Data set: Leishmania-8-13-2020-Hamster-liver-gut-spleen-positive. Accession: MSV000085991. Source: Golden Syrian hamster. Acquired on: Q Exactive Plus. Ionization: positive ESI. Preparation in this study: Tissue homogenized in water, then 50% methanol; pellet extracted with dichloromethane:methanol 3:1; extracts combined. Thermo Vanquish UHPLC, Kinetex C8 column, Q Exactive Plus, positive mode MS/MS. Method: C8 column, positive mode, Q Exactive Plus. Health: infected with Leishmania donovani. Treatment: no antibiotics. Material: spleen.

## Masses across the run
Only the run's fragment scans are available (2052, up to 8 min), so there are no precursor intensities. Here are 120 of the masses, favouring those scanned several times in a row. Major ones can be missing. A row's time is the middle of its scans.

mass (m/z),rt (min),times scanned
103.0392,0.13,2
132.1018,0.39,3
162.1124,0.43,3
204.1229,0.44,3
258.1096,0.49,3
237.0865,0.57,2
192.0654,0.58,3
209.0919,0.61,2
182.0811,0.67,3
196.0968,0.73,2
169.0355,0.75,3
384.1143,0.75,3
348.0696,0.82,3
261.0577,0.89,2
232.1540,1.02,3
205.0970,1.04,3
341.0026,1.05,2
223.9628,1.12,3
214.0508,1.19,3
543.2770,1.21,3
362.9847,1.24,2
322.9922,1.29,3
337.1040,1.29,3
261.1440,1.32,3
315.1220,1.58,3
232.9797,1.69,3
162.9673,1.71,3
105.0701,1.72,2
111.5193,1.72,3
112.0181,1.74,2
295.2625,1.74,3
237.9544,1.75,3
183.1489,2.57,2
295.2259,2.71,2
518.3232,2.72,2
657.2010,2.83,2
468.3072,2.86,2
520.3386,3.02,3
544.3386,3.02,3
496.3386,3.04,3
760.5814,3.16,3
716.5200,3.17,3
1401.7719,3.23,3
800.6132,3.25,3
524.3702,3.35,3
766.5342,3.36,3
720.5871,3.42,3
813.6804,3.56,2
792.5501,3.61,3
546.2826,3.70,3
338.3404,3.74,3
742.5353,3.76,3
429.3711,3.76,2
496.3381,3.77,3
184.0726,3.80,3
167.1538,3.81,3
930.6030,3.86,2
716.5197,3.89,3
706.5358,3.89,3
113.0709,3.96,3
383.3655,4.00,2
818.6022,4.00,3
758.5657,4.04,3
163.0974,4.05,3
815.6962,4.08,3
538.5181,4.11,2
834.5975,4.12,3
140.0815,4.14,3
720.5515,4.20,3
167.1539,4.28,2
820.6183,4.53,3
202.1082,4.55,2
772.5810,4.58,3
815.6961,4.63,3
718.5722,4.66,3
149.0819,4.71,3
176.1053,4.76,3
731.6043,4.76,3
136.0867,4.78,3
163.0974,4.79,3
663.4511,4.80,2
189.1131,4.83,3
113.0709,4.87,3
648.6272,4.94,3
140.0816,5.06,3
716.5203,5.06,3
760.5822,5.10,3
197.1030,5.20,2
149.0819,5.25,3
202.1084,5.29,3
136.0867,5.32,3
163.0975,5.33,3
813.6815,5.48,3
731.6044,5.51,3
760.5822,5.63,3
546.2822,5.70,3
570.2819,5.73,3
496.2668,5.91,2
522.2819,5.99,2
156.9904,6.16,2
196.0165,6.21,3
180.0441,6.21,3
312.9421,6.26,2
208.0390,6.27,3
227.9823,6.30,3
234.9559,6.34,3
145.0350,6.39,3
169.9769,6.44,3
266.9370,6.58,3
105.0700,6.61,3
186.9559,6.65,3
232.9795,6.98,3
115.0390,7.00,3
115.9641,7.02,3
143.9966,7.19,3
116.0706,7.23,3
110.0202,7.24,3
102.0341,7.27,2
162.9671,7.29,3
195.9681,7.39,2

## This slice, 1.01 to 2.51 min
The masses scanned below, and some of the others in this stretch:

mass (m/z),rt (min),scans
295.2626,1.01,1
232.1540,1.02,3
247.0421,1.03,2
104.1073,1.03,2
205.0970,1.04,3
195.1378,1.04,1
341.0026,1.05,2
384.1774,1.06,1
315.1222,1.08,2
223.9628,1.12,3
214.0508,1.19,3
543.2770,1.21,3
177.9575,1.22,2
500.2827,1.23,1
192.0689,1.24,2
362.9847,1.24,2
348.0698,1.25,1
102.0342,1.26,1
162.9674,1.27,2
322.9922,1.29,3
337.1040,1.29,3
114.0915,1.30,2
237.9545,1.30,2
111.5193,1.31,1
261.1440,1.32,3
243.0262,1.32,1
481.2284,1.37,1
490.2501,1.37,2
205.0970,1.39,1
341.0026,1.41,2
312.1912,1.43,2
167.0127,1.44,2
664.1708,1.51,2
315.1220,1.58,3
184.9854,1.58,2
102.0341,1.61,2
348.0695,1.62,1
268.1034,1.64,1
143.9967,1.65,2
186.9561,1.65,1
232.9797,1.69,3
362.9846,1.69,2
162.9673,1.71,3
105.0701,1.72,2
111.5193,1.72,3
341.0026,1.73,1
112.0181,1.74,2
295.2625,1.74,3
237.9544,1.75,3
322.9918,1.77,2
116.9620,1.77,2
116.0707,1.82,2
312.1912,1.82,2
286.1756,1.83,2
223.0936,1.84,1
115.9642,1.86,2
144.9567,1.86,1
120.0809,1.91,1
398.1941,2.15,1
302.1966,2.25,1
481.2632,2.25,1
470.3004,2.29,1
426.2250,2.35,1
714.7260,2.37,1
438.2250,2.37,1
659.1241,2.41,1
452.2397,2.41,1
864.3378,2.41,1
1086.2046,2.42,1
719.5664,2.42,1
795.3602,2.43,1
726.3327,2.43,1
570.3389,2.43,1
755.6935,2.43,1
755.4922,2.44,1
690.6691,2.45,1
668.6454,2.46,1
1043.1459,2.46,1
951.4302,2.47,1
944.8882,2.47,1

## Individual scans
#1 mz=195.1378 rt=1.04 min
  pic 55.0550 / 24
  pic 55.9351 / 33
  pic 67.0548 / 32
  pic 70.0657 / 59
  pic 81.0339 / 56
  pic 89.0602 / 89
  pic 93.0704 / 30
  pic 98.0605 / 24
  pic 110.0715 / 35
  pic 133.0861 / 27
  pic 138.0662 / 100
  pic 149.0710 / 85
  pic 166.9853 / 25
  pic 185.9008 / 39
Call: Small ions: 138.0662 C6H8N3O+, 93.0704 C7H9+, 89.0602 C4H9O2+, 81.0339 C5H5O+, 67.0548 C5H7+, 55.0550 C4H7+.

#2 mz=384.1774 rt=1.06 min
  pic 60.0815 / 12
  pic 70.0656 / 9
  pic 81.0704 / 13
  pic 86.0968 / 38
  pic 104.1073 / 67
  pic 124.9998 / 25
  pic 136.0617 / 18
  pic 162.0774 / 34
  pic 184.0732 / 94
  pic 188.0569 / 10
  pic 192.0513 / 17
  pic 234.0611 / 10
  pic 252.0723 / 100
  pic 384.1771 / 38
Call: Ion formula probably C15H31NO8P+. Class: Glycerophospholipids.
Fragment ions:
m/z 60.0815 C3H10N+
m/z 70.0656 C4H8N+
m/z 81.0704 C6H9+
m/z 86.0968 C5H12N+
m/z 104.1073 C5H14NO+
m/z 124.9998 C2H6O4P+
m/z 136.0617 C4H10NO4+
m/z 162.0774 C6H12NO4+
m/z 184.0732 C5H15NO4P+
m/z 188.0569 C7H10NO5+
m/z 384.1771 C15H31NO8P+ precursor

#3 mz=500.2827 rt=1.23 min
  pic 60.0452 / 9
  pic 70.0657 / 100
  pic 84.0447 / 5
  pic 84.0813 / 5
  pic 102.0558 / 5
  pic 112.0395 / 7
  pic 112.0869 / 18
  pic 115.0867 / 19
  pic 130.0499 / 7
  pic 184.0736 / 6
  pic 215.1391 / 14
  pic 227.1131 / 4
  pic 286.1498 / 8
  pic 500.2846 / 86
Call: Small ions: 130.0499 C5H8NO3+, 115.0867 C5H11N2O+, 112.0869 C5H10N3+, 112.0395 C5H6NO2+, 102.0558 C4H8NO2+, 84.0447 C4H6NO+, 70.0657 C4H8N+, 60.0452 C2H6NO+.

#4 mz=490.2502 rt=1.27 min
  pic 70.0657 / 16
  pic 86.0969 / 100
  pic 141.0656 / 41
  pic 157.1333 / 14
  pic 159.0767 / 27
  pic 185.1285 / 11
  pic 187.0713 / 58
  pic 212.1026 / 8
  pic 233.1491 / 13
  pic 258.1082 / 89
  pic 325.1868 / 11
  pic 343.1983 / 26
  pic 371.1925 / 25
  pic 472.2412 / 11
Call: Ion C20H36N5O9+, likely [M+H]+ of C20H35N5O9; structure open.
Fragment ions:
m/z 70.0657 C4H8N+
m/z 86.0969 C5H12N+
m/z 141.0656 C6H9N2O2+
m/z 157.1333 C8H17N2O+
m/z 159.0767 C6H11N2O3+
m/z 185.1285 C9H17N2O2+
m/z 187.0713 C7H11N2O4+
m/z 212.1026 C9H14N3O3+
m/z 258.1082 C10H16N3O5+
m/z 371.1925 C16H27N4O6+
m/z 472.2412 C20H34N5O8+

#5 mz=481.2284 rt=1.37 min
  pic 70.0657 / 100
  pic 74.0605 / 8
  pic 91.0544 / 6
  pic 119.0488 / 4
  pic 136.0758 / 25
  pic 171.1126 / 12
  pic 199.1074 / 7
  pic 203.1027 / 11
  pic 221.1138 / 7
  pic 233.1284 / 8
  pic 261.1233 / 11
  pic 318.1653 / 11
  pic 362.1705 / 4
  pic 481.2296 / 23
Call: Ion C22H33N4O8+, likely [M+H]+ of C22H32N4O8; structure open. Class: Polypeptides. This scan alone may not settle the call.
Fragment ions:
m/z 70.0657 C4H8N+
m/z 74.0605 C3H8NO+
m/z 91.0544 C7H7+
m/z 119.0488 C8H7O+
m/z 136.0758 C8H10NO+
m/z 171.1126 C8H15N2O2+
m/z 199.1074 C9H15N2O3+
m/z 203.1027 C8H15N2O4+
m/z 221.1138 C8H17N2O5+
m/z 233.1284 C13H17N2O2+
m/z 261.1233 C14H17N2O3+
m/z 318.1653 C13H24N3O6+
m/z 362.1705 C18H24N3O5+
m/z 481.2296 C22H33N4O8+ precursor

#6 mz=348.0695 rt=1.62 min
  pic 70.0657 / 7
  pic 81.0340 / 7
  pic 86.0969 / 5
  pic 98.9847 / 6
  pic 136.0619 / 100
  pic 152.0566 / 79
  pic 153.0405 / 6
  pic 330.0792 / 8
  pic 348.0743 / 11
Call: Likely 3'-AMP, Nc1ncnc2c1ncn2C1OC(CO)C(OP(=O)(O)O)C1O or a close isomer (C10H14N5O7P, [M+H]+). Class: Purine nucleotides.
Structure candidates for C10H14N5O7P [M+H]+, most likely first:
3'-AMP, Nc1ncnc2c1ncn2C1OC(CO)C(OP(=O)(O)O)C1O, p=44%
2'-Adenylic acid, Nc1ncnc2c1ncn2C1OC(CO)C(O)C1OP(=O)(O)O, p=14%
adenosine 5'-monophosphate, Nc1ncnc2c1ncn2C1OC(COP(=O)(O)O)C(O)C1O, p=5%
not listed, p=37%
Fragment ions:
m/z 70.0657 C4H8N+
m/z 81.0340 C5H5O+
m/z 86.0969 C5H12N+
m/z 98.9847 H4O4P+
m/z 136.0619 C5H6N5+
m/z 348.0743 C10H15N5O7P+ precursor

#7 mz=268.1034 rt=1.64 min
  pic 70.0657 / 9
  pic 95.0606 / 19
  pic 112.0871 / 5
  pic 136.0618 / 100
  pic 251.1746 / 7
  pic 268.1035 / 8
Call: [M+H]+ of C10H13N5O4; a weak lead is Adenosine, Nc1ncnc2c1ncn2C1OC(CO)C(O)C1O or something close to it.
Structure candidates for C10H13N5O4 [M+H]+, most likely first:
Adenosine, Nc1ncnc2c1ncn2C1OC(CO)C(O)C1O, p=16%
not listed, p=84%
Fragment ions:
m/z 70.0657 C4H8N+
m/z 95.0606 C5H7N2+
m/z 112.0871 C5H10N3+
m/z 136.0618 C5H6N5+
m/z 268.1035 C10H14N5O4+ precursor

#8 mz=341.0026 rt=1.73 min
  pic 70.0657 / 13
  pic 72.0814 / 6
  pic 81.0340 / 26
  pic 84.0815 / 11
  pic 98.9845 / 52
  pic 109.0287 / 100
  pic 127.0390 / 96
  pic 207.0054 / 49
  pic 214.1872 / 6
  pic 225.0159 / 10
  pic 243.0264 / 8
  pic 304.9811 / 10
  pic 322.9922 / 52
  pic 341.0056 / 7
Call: Putatively Fosfructose (C6H14O12P2, [M+H]+): O=P(O)(O)OCC1OC(O)(COP(=O)(O)O)C(O)C1O Stereochemistry is not determined. (Organooxygen compounds).
Fragment ions:
m/z 81.0340 C5H5O+
m/z 98.9845 H4O4P+
m/z 109.0287 C6H5O2+
m/z 127.0390 C6H7O3+
m/z 322.9922 C6H13O11P2+
m/z 341.0056 C6H15O12P2+ precursor

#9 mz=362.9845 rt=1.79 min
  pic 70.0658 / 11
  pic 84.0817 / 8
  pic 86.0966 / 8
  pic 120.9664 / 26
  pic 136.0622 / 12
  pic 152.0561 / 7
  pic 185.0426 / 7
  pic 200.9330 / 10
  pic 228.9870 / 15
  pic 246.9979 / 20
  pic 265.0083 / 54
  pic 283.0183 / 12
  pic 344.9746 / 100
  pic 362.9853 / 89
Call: Comes out with scan 8, and the two masses fit one molecule, C6H14O12P2, as [M+H]+ there and [M+Na]+ here. Without that clue: Precursor loses H2O to 344.9746, H3PO4 to 265.0083, C6H10O5 to 200.9330. Small ions: 86.0966 C5H12N+, 84.0817 C5H10N+, 70.0658 C4H8N+. Candidate ion formulas, none certain: C11H13BrClN4O3+ 0.09.

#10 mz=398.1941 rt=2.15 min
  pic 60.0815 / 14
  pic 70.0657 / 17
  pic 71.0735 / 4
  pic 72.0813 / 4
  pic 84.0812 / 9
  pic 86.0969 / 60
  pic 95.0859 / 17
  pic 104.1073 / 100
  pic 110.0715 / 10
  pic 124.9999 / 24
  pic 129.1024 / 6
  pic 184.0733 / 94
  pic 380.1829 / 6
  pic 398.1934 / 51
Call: Tentatively the lipid LPC 8:1;O (C16H32NO8P, [M+H]+).
Fragment ions:
m/z 60.0815 C3H10N+
m/z 70.0657 C4H8N+
m/z 72.0813 C4H10N+
m/z 84.0812 C5H10N+
m/z 86.0969 C5H12N+
m/z 95.0859 C7H11+
m/z 104.1073 C5H14NO+
m/z 124.9999 C2H6O4P+
m/z 184.0733 C5H15NO4P+
m/z 380.1829 C16H31NO7P+
m/z 398.1934 C16H33NO8P+ precursor

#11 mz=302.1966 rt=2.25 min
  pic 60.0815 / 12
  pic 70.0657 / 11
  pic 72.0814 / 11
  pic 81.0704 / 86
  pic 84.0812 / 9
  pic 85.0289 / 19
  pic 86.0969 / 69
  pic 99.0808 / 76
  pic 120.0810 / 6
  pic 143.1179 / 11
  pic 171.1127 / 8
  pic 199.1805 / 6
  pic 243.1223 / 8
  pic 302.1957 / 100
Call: Ion C15H28NO5+, likely [M+H]+ of C15H27NO5; structure open.
Structure candidates for C15H27NO5 [M+H]+, most likely first:
CC1CCCC(CC(=O)OC(CC(=O)[O-])C[N+](C)(C)C)O1 (in silico), p=12%
not listed, p=88%
Fragment ions:
m/z 60.0815 C3H10N+
m/z 70.0657 C4H8N+
m/z 72.0814 C4H10N+
m/z 81.0704 C6H9+
m/z 84.0812 C5H10N+
m/z 85.0289 C4H5O2+
m/z 86.0969 C5H12N+
m/z 99.0808 C6H11O+
m/z 120.0810 C8H10N+
m/z 243.1223 C12H19O5+
m/z 302.1957 C15H28NO5+ precursor

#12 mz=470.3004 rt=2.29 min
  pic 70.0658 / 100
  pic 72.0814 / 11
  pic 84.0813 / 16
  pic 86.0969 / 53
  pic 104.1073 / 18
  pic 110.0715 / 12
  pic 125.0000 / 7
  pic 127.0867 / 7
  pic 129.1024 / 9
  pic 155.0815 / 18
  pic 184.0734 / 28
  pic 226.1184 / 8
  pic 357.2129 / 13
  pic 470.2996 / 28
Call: Candidate ion formulas, none certain: C27H40N3O4+ 0.64. The first would be C27H39N3O4 as [M+H]+. If C27H40N3O4+: assigned product ions: 226.1184 C10H16N3O3+, 155.0815 C7H11N2O2+, 129.1024 C6H13N2O+, 127.0867 C6H11N2O+, 110.0715 C5H8N3+, 104.1073 C5H14NO+, 86.0969 C5H12N+, 84.0813 C5H10N+, 72.0814 C4H10N+, 70.0658 C4H8N+.

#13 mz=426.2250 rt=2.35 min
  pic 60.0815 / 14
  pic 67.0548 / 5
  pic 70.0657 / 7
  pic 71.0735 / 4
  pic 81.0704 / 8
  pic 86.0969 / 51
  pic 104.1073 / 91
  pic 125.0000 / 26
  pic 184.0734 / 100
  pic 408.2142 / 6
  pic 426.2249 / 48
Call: Tentatively the lipid LPC 10:1;O (C18H36NO8P, [M+H]+).
Fragment ions:
m/z 60.0815 C3H10N+
m/z 67.0548 C5H7+
m/z 70.0657 C4H8N+
m/z 81.0704 C6H9+
m/z 86.0969 C5H12N+
m/z 104.1073 C5H14NO+
m/z 125.0000 C2H6O4P+
m/z 184.0734 C5H15NO4P+
m/z 408.2142 C18H35NO7P+
m/z 426.2249 C18H37NO8P+ precursor

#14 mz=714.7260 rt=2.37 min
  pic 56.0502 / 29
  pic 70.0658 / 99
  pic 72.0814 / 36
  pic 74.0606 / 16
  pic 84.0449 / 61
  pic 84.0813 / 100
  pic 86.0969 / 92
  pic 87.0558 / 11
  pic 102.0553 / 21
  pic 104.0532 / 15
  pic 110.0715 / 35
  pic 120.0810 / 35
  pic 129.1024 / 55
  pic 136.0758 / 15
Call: Small ions: 120.0810 C8H10N+, 102.0553 C4H8NO2+, 87.0558 C3H7N2O+, 86.0969 C5H12N+, 84.0813 C5H10N+, 84.0449 C4H6NO+, 74.0606 C3H8NO+, 72.0814 C4H10N+, 70.0658 C4H8N+, 56.0502 C3H6N+.

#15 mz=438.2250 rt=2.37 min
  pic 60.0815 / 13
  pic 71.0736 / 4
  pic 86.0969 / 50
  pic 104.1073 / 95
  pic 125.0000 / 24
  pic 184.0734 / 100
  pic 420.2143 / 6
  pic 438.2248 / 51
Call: Ion C19H37NO8P+, likely [M+H]+ of C19H36NO8P; structure open. Class: Glycerophospholipids.
Fragment ions:
m/z 60.0815 C3H10N+
m/z 86.0969 C5H12N+
m/z 104.1073 C5H14NO+
m/z 125.0000 C2H6O4P+
m/z 184.0734 C5H15NO4P+
m/z 420.2143 C19H35NO7P+
m/z 438.2248 C19H37NO8P+ precursor

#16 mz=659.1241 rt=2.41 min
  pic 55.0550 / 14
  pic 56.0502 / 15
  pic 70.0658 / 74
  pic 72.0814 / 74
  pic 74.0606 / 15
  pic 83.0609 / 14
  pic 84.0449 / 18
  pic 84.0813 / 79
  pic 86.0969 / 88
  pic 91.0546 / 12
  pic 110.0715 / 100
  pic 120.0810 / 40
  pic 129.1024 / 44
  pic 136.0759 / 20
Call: Small ions: 120.0810 C8H10N+, 91.0546 C7H7+, 86.0969 C5H12N+, 84.0813 C5H10N+, 84.0449 C4H6NO+, 83.0609 C4H7N2+, 74.0606 C3H8NO+, 72.0814 C4H10N+, 70.0658 C4H8N+, 56.0502 C3H6N+, 55.0550 C4H7+.

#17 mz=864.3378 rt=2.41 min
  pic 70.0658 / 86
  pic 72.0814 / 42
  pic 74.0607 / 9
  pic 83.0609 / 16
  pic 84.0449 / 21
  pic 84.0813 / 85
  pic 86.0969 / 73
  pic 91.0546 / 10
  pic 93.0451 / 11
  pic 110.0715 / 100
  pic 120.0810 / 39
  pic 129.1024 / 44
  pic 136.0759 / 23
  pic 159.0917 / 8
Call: Small ions: 159.0917 C10H11N2+, 120.0810 C8H10N+, 93.0451 C5H5N2+, 91.0546 C7H7+, 86.0969 C5H12N+, 84.0813 C5H10N+, 84.0449 C4H6NO+, 83.0609 C4H7N2+, 74.0607 C3H8NO+, 72.0814 C4H10N+, 70.0658 C4H8N+.

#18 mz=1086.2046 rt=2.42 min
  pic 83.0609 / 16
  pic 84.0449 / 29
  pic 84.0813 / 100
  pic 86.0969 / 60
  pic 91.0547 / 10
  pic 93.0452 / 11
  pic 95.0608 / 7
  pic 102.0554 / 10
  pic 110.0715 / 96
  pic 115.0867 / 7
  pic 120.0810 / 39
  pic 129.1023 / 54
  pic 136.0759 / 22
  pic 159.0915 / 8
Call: Small ions: 159.0915 C10H11N2+, 120.0810 C8H10N+, 115.0867 C5H11N2O+, 102.0554 C4H8NO2+, 95.0608 C5H7N2+, 93.0452 C5H5N2+, 91.0547 C7H7+, 86.0969 C5H12N+, 84.0813 C5H10N+, 84.0449 C4H6NO+, 83.0609 C4H7N2+.

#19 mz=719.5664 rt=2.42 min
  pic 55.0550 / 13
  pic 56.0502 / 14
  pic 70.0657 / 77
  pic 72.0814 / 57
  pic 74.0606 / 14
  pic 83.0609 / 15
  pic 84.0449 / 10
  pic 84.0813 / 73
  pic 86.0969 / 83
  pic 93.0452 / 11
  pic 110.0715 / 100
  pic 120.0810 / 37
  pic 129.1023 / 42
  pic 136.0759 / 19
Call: Small ions: 120.0810 C8H10N+, 93.0452 C5H5N2+, 86.0969 C5H12N+, 84.0813 C5H10N+, 84.0449 C4H6NO+, 83.0609 C4H7N2+, 74.0606 C3H8NO+, 72.0814 C4H10N+, 70.0657 C4H8N+, 56.0502 C3H6N+, 55.0550 C4H7+.

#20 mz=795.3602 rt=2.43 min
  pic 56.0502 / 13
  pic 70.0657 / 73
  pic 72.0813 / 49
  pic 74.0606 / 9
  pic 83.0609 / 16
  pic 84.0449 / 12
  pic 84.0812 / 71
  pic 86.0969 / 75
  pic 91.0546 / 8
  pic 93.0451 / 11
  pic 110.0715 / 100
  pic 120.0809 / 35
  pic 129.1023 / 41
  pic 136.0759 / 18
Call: Small ions: 120.0809 C8H10N+, 110.0715 C5H8N3+, 93.0451 C5H5N2+, 91.0546 C7H7+, 86.0969 C5H12N+, 84.0812 C5H10N+, 84.0449 C4H6NO+, 83.0609 C4H7N2+, 74.0606 C3H8NO+, 72.0813 C4H10N+, 70.0657 C4H8N+, 56.0502 C3H6N+.

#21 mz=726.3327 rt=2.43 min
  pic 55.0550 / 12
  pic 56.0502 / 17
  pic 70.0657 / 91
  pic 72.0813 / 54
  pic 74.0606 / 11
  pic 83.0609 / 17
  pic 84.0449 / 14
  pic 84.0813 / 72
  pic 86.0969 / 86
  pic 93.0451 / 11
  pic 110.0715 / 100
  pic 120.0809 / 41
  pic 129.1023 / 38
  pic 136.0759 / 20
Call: Small ions: 120.0809 C8H10N+, 110.0715 C5H8N3+, 93.0451 C5H5N2+, 86.0969 C5H12N+, 84.0813 C5H10N+, 84.0449 C4H6NO+, 83.0609 C4H7N2+, 74.0606 C3H8NO+, 72.0813 C4H10N+, 70.0657 C4H8N+, 56.0502 C3H6N+, 55.0550 C4H7+.

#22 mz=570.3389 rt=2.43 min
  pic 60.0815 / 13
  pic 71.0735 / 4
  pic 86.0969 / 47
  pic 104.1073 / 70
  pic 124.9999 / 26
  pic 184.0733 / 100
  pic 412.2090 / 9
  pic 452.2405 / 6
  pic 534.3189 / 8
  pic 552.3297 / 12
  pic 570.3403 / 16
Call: Tentatively the lipid LPC 18:1;O3 (C26H52NO10P, [M+H]+). This scan alone may not settle the call.
Fragment ions:
m/z 60.0815 C3H10N+
m/z 86.0969 C5H12N+
m/z 104.1073 C5H14NO+
m/z 124.9999 C2H6O4P+
m/z 184.0733 C5H15NO4P+
m/z 412.2090 C17H35NO8P+
m/z 452.2405 C20H39NO8P+
m/z 534.3189 C26H49NO8P+
m/z 552.3297 C26H51NO9P+
m/z 570.3403 C26H53NO10P+ precursor

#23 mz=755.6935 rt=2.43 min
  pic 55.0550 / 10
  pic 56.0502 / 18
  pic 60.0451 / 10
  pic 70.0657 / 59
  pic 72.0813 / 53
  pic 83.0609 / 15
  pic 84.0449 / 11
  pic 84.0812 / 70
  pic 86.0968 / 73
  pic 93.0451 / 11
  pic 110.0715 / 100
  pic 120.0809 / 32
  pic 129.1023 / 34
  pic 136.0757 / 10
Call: Small ions: 120.0809 C8H10N+, 110.0715 C5H8N3+, 93.0451 C5H5N2+, 86.0968 C5H12N+, 84.0812 C5H10N+, 84.0449 C4H6NO+, 83.0609 C4H7N2+, 72.0813 C4H10N+, 70.0657 C4H8N+, 60.0451 C2H6NO+, 56.0502 C3H6N+, 55.0550 C4H7+.

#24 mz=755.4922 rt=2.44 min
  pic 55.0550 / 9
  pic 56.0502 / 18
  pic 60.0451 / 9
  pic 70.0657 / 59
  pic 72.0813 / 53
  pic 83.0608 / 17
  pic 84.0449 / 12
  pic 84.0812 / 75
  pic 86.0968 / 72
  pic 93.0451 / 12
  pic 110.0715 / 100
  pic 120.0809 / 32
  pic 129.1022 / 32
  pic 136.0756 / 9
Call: Small ions: 120.0809 C8H10N+, 110.0715 C5H8N3+, 93.0451 C5H5N2+, 86.0968 C5H12N+, 84.0812 C5H10N+, 84.0449 C4H6NO+, 83.0608 C4H7N2+, 72.0813 C4H10N+, 70.0657 C4H8N+, 60.0451 C2H6NO+, 56.0502 C3H6N+, 55.0550 C4H7+.

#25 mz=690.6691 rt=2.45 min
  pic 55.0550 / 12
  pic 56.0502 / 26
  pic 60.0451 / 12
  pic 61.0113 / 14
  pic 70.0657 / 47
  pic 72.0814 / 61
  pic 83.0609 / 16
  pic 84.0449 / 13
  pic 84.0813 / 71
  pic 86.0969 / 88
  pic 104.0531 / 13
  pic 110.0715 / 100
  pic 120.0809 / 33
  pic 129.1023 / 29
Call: Small ions: 120.0809 C8H10N+, 110.0715 C5H8N3+, 86.0969 C5H12N+, 84.0813 C5H10N+, 84.0449 C4H6NO+, 83.0609 C4H7N2+, 72.0814 C4H10N+, 70.0657 C4H8N+, 60.0451 C2H6NO+, 56.0502 C3H6N+, 55.0550 C4H7+.

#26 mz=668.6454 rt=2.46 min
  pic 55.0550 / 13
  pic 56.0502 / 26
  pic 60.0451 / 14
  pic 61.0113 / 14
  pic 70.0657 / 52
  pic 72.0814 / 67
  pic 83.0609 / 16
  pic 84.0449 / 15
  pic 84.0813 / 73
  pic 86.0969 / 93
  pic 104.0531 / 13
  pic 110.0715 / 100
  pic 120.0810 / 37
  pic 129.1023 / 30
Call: Small ions: 120.0810 C8H10N+, 86.0969 C5H12N+, 84.0813 C5H10N+, 84.0449 C4H6NO+, 83.0609 C4H7N2+, 72.0814 C4H10N+, 70.0657 C4H8N+, 60.0451 C2H6NO+, 56.0502 C3H6N+, 55.0550 C4H7+.

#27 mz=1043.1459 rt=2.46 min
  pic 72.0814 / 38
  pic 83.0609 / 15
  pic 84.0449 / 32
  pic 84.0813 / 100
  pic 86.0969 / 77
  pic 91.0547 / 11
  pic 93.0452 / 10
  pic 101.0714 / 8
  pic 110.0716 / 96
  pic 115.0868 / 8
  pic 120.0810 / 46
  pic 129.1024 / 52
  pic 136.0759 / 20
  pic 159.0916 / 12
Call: Small ions: 159.0916 C10H11N2+, 120.0810 C8H10N+, 115.0868 C5H11N2O+, 101.0714 C4H9N2O+, 93.0452 C5H5N2+, 91.0547 C7H7+, 86.0969 C5H12N+, 84.0813 C5H10N+, 84.0449 C4H6NO+, 83.0609 C4H7N2+, 72.0814 C4H10N+.

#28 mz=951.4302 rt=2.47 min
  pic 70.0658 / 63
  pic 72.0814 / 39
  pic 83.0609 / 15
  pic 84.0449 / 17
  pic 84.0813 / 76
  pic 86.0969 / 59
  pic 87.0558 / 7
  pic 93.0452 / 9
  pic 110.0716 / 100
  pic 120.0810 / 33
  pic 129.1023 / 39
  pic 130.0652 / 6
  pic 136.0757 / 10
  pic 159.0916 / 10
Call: Small ions: 159.0916 C10H11N2+, 130.0652 C9H8N+, 120.0810 C8H10N+, 93.0452 C5H5N2+, 87.0558 C3H7N2O+, 86.0969 C5H12N+, 84.0813 C5H10N+, 84.0449 C4H6NO+, 83.0609 C4H7N2+, 72.0814 C4H10N+, 70.0658 C4H8N+.

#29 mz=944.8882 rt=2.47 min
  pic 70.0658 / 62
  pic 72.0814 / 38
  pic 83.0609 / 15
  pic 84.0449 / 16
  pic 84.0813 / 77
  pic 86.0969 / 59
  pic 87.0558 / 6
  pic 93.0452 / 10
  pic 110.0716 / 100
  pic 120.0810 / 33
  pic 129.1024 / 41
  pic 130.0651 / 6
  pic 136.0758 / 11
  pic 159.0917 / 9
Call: Small ions: 159.0917 C10H11N2+, 130.0651 C9H8N+, 120.0810 C8H10N+, 93.0452 C5H5N2+, 87.0558 C3H7N2O+, 86.0969 C5H12N+, 84.0813 C5H10N+, 84.0449 C4H6NO+, 83.0609 C4H7N2+, 72.0814 C4H10N+, 70.0658 C4H8N+.

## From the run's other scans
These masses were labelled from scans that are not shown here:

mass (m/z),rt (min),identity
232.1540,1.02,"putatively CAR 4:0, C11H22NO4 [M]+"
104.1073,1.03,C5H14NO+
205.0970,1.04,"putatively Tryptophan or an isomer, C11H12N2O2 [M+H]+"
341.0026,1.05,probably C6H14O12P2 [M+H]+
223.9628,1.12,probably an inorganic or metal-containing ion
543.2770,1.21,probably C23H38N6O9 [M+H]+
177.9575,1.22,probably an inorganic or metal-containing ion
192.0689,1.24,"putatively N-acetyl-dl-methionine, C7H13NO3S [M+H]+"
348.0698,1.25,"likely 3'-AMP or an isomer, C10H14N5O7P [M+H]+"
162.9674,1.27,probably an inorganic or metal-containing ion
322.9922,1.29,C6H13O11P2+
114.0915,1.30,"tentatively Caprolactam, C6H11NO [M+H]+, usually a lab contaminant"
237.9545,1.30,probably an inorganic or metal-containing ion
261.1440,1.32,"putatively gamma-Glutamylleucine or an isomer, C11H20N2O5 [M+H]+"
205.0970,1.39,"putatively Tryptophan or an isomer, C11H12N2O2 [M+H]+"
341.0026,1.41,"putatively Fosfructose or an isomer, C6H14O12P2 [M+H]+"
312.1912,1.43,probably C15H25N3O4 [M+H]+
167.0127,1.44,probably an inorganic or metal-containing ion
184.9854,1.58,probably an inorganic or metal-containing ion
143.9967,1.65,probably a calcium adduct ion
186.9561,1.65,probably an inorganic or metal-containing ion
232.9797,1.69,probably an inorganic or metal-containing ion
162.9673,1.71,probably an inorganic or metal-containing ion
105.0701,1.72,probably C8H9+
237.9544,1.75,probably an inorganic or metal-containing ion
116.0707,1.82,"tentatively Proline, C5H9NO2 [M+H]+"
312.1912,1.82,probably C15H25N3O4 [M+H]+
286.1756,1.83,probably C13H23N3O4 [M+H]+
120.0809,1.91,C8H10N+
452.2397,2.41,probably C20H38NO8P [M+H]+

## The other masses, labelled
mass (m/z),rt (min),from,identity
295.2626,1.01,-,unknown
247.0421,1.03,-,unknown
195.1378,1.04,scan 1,unknown
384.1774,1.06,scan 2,tentatively C15H31NO8P+
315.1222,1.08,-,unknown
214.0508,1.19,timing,probably [M+Na]+ of the molecule that gives 192.0689 (putatively N-acetyl-dl-methionine)
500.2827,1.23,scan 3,unknown
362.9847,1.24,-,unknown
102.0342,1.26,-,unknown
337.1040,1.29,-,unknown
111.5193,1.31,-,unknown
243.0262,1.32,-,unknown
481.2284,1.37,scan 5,probably C22H32N4O8 [M+H]+
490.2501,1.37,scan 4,probably C20H35N5O9 [M+H]+
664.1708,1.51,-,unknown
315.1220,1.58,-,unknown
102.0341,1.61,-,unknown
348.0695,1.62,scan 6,"likely 3'-AMP or an isomer, C10H14N5O7P [M+H]+"
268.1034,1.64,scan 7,"tentatively Adenosine or an isomer, C10H13N5O4 [M+H]+"
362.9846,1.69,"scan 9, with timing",probably [M+Na]+ of the molecule that gives 341.0026 (putatively Fosfructose or an isomer)
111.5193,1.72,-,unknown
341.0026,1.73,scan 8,"putatively Fosfructose or an isomer, C6H14O12P2 [M+H]+"
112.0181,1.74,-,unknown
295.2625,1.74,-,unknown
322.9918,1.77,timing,probably [M+H-H2O]+ of the molecule that gives 341.0026 (putatively Fosfructose or an isomer)
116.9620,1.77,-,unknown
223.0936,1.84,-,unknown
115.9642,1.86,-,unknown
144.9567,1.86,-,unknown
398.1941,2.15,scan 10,"tentatively LPC 8:1;O, C16H32NO8P [M+H]+"
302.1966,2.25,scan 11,probably C15H27NO5 [M+H]+
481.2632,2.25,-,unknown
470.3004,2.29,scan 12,unknown
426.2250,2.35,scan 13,"tentatively LPC 10:1;O, C18H36NO8P [M+H]+"
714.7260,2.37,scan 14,unknown
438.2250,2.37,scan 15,probably C19H36NO8P [M+H]+
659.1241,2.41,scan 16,unknown
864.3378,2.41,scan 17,unknown
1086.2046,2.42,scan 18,unknown
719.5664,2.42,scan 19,unknown
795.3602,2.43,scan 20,unknown
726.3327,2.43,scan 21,unknown
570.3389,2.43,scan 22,"tentatively LPC 18:1;O3, C26H52NO10P [M+H]+"
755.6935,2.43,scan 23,unknown
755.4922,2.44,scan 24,unknown
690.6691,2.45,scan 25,unknown
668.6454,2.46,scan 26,unknown
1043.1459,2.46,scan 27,unknown
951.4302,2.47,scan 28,unknown
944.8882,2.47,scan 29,unknown

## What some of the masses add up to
- At 1.24 min, 2 masses probably come from one molecule, putatively N-acetyl-dl-methionine (C7H13NO3S): 192.0689 [M+H]+ and 214.0508 [M+Na]+.
- At 1.73 min, 3 masses probably come from one molecule, putatively Fosfructose or an isomer (C6H14O12P2): 341.0026 [M+H]+, 362.9846 [M+Na]+ and 322.9918 [M+H-H2O]+.